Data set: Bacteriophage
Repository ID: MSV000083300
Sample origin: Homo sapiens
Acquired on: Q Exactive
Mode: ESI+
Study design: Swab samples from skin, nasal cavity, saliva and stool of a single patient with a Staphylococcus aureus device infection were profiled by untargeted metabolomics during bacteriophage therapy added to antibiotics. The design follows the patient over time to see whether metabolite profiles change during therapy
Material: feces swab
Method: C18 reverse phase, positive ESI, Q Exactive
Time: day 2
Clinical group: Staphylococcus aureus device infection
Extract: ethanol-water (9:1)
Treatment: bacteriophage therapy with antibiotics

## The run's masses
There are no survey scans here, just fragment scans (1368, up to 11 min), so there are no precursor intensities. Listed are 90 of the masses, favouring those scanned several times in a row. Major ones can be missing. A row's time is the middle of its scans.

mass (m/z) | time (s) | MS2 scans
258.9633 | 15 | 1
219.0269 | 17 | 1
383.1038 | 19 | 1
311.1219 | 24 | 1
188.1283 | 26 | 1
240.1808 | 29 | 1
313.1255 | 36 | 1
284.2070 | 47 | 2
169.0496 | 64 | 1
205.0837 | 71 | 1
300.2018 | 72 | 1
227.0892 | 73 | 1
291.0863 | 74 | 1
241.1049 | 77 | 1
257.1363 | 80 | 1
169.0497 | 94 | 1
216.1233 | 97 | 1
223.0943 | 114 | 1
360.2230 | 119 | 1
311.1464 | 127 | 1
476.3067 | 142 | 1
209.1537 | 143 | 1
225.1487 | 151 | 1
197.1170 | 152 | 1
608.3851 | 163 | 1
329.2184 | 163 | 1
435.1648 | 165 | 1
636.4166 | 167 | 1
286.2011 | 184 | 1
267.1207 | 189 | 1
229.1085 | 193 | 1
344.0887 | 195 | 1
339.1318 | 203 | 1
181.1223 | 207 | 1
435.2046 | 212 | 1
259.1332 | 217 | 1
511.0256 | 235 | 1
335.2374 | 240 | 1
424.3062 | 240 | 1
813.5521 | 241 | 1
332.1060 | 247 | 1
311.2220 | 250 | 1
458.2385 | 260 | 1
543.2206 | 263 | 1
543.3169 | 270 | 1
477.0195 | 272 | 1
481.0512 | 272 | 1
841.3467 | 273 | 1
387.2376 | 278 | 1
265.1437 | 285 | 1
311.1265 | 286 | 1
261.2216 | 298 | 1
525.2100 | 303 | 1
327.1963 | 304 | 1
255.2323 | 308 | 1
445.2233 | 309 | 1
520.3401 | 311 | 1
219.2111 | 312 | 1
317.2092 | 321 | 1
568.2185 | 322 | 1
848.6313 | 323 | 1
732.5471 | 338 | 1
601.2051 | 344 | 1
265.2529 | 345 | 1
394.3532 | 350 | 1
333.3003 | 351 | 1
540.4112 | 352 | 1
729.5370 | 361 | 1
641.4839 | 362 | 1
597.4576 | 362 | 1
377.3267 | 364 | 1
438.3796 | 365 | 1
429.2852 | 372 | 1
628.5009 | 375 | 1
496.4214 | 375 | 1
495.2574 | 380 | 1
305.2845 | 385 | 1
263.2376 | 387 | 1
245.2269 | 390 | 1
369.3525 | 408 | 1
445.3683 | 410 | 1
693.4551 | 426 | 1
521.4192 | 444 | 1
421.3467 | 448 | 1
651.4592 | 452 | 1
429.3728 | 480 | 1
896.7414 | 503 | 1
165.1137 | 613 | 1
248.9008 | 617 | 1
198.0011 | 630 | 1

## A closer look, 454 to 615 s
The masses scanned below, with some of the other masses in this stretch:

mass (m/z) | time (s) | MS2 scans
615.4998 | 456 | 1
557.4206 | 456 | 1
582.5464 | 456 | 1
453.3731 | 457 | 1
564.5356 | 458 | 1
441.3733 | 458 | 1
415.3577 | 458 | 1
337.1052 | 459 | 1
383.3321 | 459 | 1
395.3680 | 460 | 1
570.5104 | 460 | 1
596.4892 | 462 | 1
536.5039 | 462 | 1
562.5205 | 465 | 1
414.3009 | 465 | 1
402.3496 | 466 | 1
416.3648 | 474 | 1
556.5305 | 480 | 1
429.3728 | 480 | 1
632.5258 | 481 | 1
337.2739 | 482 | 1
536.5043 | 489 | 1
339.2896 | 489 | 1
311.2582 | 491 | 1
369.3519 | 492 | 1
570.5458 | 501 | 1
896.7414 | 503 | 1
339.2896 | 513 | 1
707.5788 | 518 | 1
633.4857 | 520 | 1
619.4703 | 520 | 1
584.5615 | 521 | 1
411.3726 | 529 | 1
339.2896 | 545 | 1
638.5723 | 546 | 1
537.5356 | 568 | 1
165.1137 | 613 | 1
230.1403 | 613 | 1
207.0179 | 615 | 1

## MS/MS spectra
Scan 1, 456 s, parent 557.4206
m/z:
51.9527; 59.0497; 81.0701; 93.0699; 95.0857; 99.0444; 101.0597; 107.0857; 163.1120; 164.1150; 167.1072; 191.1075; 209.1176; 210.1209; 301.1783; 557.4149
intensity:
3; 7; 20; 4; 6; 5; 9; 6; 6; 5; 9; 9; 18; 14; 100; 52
Small ions: 167.1072 C10H15O2+, 163.1120 C11H15O+, 107.0857 C8H11+, 101.0597 C5H9O2+, 99.0444 C5H7O2+, 95.0857 C7H11+, 81.0701 C6H9+, 59.0497 C3H7O+. No confident formula. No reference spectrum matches.

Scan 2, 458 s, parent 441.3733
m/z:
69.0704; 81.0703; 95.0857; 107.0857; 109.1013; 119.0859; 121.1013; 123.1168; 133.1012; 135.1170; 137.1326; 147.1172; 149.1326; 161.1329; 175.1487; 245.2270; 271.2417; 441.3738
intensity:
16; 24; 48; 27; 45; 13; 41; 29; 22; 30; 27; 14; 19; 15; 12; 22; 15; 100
The ion is C30H49O2+. (p = 1.00). Class: Prenol lipids.
Assigned peaks: 441.3738 precursor | 271.2417 C20H31+ | 245.2270 C18H29+ | 175.1487 C13H19+ | 161.1329 C12H17+ | 149.1326 C11H17+ | 147.1172 C11H15+ | 137.1326 C10H17+ | 135.1170 C10H15+ | 133.1012 C10H13+ | 123.1168 C9H15+ | 121.1013 C9H13+ | 119.0859 C9H11+ | 109.1013 C8H13+ | 107.0857 C8H11+ | 95.0857 C7H11+ | 81.0703 C6H9+ | 69.0704 C5H9+

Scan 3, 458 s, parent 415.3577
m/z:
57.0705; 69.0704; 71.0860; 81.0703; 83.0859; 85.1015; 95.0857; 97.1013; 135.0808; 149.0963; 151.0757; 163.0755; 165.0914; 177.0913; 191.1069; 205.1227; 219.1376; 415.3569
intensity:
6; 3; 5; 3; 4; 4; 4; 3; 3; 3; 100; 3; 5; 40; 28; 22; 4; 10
Best ion formula, uncertain: C28H47O2+. (p = 0.58).
Assigned peaks: 415.3569 precursor | 205.1227 C13H17O2+ | 191.1069 C12H15O2+ | 177.0913 C11H13O2+ | 165.0914 C10H13O2+ | 151.0757 C9H11O2+ | 71.0860 C5H11+ | 57.0705 C4H9+

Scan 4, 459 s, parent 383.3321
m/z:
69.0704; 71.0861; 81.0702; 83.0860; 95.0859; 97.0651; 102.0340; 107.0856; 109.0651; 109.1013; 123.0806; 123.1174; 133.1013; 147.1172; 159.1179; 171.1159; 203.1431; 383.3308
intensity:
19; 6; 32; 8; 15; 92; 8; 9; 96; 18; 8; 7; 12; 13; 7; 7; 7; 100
The ion is C27H43O+. (p = 1.00). Class: Steroids and steroid derivatives.
Assigned peaks: 383.3308 precursor | 203.1431 C14H19O+ | 159.1179 C12H15+ | 147.1172 C11H15+ | 133.1013 C10H13+ | 123.1174 C9H15+ | 123.0806 C8H11O+ | 109.1013 C8H13+ | 109.0651 C7H9O+ | 107.0856 C8H11+ | 97.0651 C6H9O+ | 95.0859 C7H11+ | 83.0860 C6H11+ | 81.0702 C6H9+ | 71.0861 C5H11+ | 69.0704 C5H9+

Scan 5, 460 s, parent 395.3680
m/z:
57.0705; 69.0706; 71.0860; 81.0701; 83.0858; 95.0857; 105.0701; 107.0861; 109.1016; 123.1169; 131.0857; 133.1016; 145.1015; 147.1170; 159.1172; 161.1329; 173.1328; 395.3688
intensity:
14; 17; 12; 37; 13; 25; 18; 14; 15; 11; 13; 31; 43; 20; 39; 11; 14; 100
The ion is C29H47+. (p = 0.99).
Assigned peaks: 395.3688 precursor | 173.1328 C13H17+ | 161.1329 C12H17+ | 159.1172 C12H15+ | 147.1170 C11H15+ | 145.1015 C11H13+ | 133.1016 C10H13+ | 131.0857 C10H11+ | 123.1169 C9H15+ | 109.1016 C8H13+ | 107.0861 C8H11+ | 105.0701 C8H9+ | 95.0857 C7H11+ | 83.0858 C6H11+ | 81.0701 C6H9+ | 71.0860 C5H11+ | 69.0706 C5H9+ | 57.0705 C4H9+

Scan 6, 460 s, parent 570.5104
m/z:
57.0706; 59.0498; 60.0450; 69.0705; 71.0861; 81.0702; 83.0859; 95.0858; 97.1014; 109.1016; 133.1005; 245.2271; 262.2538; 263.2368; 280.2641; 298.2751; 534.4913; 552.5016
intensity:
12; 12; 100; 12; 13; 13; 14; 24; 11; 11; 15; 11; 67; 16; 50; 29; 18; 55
Ion C34H68NO5+, likely [M+H]+ of C34H67NO5; structure open. (p = 0.97).
Assigned peaks: 552.5016 C34H66NO4+ loss of H2O | 298.2751 C18H36NO2+ | 280.2641 C18H34NO+ | 263.2368 C18H31O+ | 262.2538 C18H32N+ | 245.2271 C18H29+ | 133.1005 C10H13+ | 109.1016 C8H13+ | 97.1014 C7H13+ | 95.0858 C7H11+ | 83.0859 C6H11+ | 81.0702 C6H9+ | 71.0861 C5H11+ | 69.0705 C5H9+ | 60.0450 C2H6NO+ | 59.0498 C3H7O+ | 57.0706 C4H9+

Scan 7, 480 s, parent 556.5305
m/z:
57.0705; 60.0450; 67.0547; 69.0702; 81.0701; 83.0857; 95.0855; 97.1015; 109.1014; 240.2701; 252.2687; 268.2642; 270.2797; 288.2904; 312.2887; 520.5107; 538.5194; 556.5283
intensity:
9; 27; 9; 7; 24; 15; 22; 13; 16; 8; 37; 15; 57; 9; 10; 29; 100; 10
Ion C34H70NO4+, likely [M+H]+ of C34H69NO4; structure open. (p = 0.99). Class: Sphingolipids.
Assigned peaks: 556.5283 precursor | 538.5194 C34H68NO3+ loss of H2O | 520.5107 C34H66NO2+ loss of 2 H2O | 288.2904 C17H38NO2+ | 270.2797 C17H36NO+ | 268.2642 C17H34NO+ | 252.2687 C17H34N+ | 109.1014 C8H13+ | 97.1015 C7H13+ | 95.0855 C7H11+ | 83.0857 C6H11+ | 81.0701 C6H9+ | 69.0702 C5H9+ | 67.0547 C5H7+ | 60.0450 C2H6NO+ | 57.0705 C4H9+

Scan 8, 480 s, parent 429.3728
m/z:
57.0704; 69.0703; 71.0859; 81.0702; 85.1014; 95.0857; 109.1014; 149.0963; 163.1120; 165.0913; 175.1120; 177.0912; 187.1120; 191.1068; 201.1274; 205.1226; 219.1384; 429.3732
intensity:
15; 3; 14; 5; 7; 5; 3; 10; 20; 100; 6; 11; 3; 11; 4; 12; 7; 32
The ion is C29H49O2+. (p = 0.99). Class: Prenol lipids.
Assigned peaks: 429.3732 precursor | 219.1384 C14H19O2+ | 205.1226 C13H17O2+ | 191.1068 C12H15O2+ | 177.0912 C11H13O2+ | 175.1120 C12H15O+ | 165.0913 C10H13O2+ | 163.1120 C11H15O+ | 149.0963 C10H13O+ | 95.0857 C7H11+ | 85.1014 C6H13+ | 81.0702 C6H9+ | 71.0859 C5H11+ | 57.0704 C4H9+

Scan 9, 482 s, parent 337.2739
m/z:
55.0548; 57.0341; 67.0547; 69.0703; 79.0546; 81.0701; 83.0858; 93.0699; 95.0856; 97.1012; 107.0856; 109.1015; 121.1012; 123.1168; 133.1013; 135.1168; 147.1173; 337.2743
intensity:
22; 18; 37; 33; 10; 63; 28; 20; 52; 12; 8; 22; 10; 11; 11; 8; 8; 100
The ion is C21H37O3+. May be an in-source fragment. (p = 1.00).
Assigned peaks: 337.2743 precursor | 147.1173 C11H15+ | 135.1168 C10H15+ | 133.1013 C10H13+ | 123.1168 C9H15+ | 121.1012 C9H13+ | 109.1015 C8H13+ | 107.0856 C8H11+ | 97.1012 C7H13+ | 95.0856 C7H11+ | 93.0699 C7H9+ | 83.0858 C6H11+ | 81.0701 C6H9+ | 79.0546 C6H7+ | 69.0703 C5H9+ | 67.0547 C5H7+ | 57.0341 C3H5O+ | 55.0548 C4H7+

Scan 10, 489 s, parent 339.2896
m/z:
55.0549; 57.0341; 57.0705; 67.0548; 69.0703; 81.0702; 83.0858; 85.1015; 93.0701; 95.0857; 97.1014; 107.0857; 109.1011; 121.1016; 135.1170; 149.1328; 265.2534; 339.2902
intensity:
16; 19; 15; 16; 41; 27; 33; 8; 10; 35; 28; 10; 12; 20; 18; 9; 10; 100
Ion C21H39O3+, likely [M+H-H2O]+ of C21H40O4; structure open. (p = 0.98).
Assigned peaks: 339.2902 precursor | 265.2534 C18H33O+ loss of C3H6O2 | 149.1328 C11H17+ | 135.1170 C10H15+ | 121.1016 C9H13+ | 109.1011 C8H13+ | 107.0857 C8H11+ | 97.1014 C7H13+ | 95.0857 C7H11+ | 93.0701 C7H9+ | 85.1015 C6H13+ | 83.0858 C6H11+ | 81.0702 C6H9+ | 69.0703 C5H9+ | 67.0548 C5H7+ | 57.0705 C4H9+ | 57.0341 C3H5O+ | 55.0549 C4H7+

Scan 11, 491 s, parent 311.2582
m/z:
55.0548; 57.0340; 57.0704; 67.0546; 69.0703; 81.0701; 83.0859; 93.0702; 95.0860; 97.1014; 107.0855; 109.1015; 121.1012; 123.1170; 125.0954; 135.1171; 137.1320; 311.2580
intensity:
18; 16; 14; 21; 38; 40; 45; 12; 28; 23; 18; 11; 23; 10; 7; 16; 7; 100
The ion is C19H35O3+. (p = 1.00). Class: Glycerolipids.
Assigned peaks: 311.2580 precursor | 137.1320 C10H17+ | 135.1171 C10H15+ | 125.0954 C8H13O+ | 123.1170 C9H15+ | 121.1012 C9H13+ | 109.1015 C8H13+ | 107.0855 C8H11+ | 97.1014 C7H13+ | 95.0860 C7H11+ | 93.0702 C7H9+ | 83.0859 C6H11+ | 81.0701 C6H9+ | 69.0703 C5H9+ | 67.0546 C5H7+ | 57.0704 C4H9+ | 57.0340 C3H5O+ | 55.0548 C4H7+

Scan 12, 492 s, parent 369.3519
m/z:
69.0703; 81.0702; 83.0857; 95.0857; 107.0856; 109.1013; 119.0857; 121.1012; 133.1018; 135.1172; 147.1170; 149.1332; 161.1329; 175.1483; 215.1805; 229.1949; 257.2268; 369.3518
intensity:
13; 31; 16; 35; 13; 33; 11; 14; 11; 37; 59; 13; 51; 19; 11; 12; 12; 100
The ion is C27H45+. (p = 1.00). Class: Steroids and steroid derivatives.
Assigned peaks: 369.3518 precursor | 257.2268 C19H29+ | 229.1949 C17H25+ | 215.1805 C16H23+ | 175.1483 C13H19+ | 161.1329 C12H17+ | 149.1332 C11H17+ | 147.1170 C11H15+ | 135.1172 C10H15+ | 133.1018 C10H13+ | 121.1012 C9H13+ | 119.0857 C9H11+ | 109.1013 C8H13+ | 107.0856 C8H11+ | 95.0857 C7H11+ | 83.0857 C6H11+ | 81.0702 C6H9+ | 69.0703 C5H9+

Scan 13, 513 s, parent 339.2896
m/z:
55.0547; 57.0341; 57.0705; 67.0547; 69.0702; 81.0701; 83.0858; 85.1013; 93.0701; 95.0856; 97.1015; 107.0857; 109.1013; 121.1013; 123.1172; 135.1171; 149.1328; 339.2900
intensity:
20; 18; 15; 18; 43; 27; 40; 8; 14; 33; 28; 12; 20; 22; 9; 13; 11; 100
The ion is C21H39O3+. (p = 1.00). Class: Glycerolipids.
Assigned peaks: 339.2900 precursor | 149.1328 C11H17+ | 135.1171 C10H15+ | 123.1172 C9H15+ | 121.1013 C9H13+ | 109.1013 C8H13+ | 107.0857 C8H11+ | 97.1015 C7H13+ | 95.0856 C7H11+ | 93.0701 C7H9+ | 85.1013 C6H13+ | 83.0858 C6H11+ | 81.0701 C6H9+ | 69.0702 C5H9+ | 67.0547 C5H7+ | 57.0705 C4H9+ | 57.0341 C3H5O+ | 55.0547 C4H7+

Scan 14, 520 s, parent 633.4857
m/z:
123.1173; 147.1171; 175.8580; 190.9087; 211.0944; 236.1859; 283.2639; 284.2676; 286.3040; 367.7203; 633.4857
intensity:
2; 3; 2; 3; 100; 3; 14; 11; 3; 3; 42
Candidate ion formulas, none certain: C40H66NaO4+ 0.08. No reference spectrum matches.

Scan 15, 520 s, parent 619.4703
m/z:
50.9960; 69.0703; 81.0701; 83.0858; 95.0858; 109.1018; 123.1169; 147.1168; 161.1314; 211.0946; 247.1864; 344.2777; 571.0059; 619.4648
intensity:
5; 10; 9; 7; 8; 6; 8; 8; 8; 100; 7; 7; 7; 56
Small ions: 147.1168 C11H15+, 123.1169 C9H15+, 109.1018 C8H13+, 95.0858 C7H11+, 83.0858 C6H11+, 81.0701 C6H9+, 69.0703 C5H9+. No confident formula. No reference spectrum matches.

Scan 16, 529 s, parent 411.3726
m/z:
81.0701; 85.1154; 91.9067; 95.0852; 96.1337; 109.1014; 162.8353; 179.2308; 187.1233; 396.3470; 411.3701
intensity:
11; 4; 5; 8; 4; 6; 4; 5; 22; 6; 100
Small ions: 109.1014 C8H13+, 95.0852 C7H11+, 81.0701 C6H9+. No confident formula. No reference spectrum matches.

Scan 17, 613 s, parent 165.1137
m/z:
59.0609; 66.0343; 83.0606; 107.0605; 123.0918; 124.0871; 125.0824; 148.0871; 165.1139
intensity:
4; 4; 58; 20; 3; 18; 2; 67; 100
The ion is C8H13N4+. (p = 1.00).
Assigned peaks: 165.1139 precursor | 148.0871 C8H10N3+ loss of NH3 | 124.0871 C6H10N3+ loss of C2H3N | 123.0918 C7H11N2+ loss of CH2N2 | 107.0605 C6H7N2+ loss of C2H6N2 | 83.0606 C4H7N2+ loss of C4H6N2 | 66.0343 C4H4N+ loss of C4H9N3 | 59.0609 C2H7N2+

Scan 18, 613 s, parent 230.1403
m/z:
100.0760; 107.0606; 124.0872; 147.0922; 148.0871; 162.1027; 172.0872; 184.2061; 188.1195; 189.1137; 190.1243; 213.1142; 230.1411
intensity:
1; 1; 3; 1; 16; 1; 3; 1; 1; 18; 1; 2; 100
The ion is C12H16N5+. (p = 1.00). Class: Diazines.
Assigned peaks: 230.1411 precursor | 213.1142 C12H13N4+ loss of NH3 | 189.1137 C10H13N4+ loss of C2H3N | 172.0872 C10H10N3+ loss of C2H6N2 | 148.0871 C8H10N3+ loss of C4H6N2 | 147.0922 C9H11N2+ loss of C3H5N3 | 124.0872 C6H10N3+ | 107.0606 C6H7N2+

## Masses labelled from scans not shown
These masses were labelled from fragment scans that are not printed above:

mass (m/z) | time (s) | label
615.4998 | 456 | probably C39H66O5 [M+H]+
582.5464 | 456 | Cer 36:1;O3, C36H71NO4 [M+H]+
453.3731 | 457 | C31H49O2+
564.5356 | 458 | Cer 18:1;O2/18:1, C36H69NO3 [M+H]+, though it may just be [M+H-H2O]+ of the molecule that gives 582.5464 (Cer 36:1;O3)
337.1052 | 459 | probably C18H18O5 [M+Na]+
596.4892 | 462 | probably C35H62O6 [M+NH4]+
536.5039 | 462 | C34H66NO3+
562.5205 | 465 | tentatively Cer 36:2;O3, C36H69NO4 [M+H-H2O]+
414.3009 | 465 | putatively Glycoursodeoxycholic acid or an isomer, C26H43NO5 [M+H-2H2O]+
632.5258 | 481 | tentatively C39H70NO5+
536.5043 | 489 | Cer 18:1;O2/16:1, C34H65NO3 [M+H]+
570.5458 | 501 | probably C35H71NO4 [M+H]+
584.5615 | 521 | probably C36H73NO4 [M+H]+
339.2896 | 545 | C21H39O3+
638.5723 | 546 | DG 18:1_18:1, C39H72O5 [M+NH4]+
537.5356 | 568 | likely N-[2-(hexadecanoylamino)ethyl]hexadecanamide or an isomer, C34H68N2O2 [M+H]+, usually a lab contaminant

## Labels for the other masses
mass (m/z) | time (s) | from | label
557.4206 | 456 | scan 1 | not assigned
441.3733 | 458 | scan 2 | C30H49O2+
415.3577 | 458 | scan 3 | tentatively C28H47O2+
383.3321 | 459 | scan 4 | C27H43O+
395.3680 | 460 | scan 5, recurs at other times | C29H47+ (perhaps background, or a peak's tail)
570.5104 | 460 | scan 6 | probably C34H67NO5 [M+H]+
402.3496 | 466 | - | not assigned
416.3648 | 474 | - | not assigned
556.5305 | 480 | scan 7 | probably C34H69NO4 [M+H]+
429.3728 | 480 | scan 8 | C29H49O2+
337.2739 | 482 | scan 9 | C21H37O3+
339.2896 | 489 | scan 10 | probably C21H40O4 [M+H-H2O]+
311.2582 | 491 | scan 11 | C19H35O3+
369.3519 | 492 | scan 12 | C27H45+
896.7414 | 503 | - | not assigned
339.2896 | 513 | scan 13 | C21H39O3+
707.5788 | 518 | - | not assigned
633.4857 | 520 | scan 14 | not assigned
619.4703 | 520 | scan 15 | not assigned
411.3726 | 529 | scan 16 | not assigned
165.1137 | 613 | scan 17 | C8H13N4+
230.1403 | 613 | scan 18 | C12H16N5+
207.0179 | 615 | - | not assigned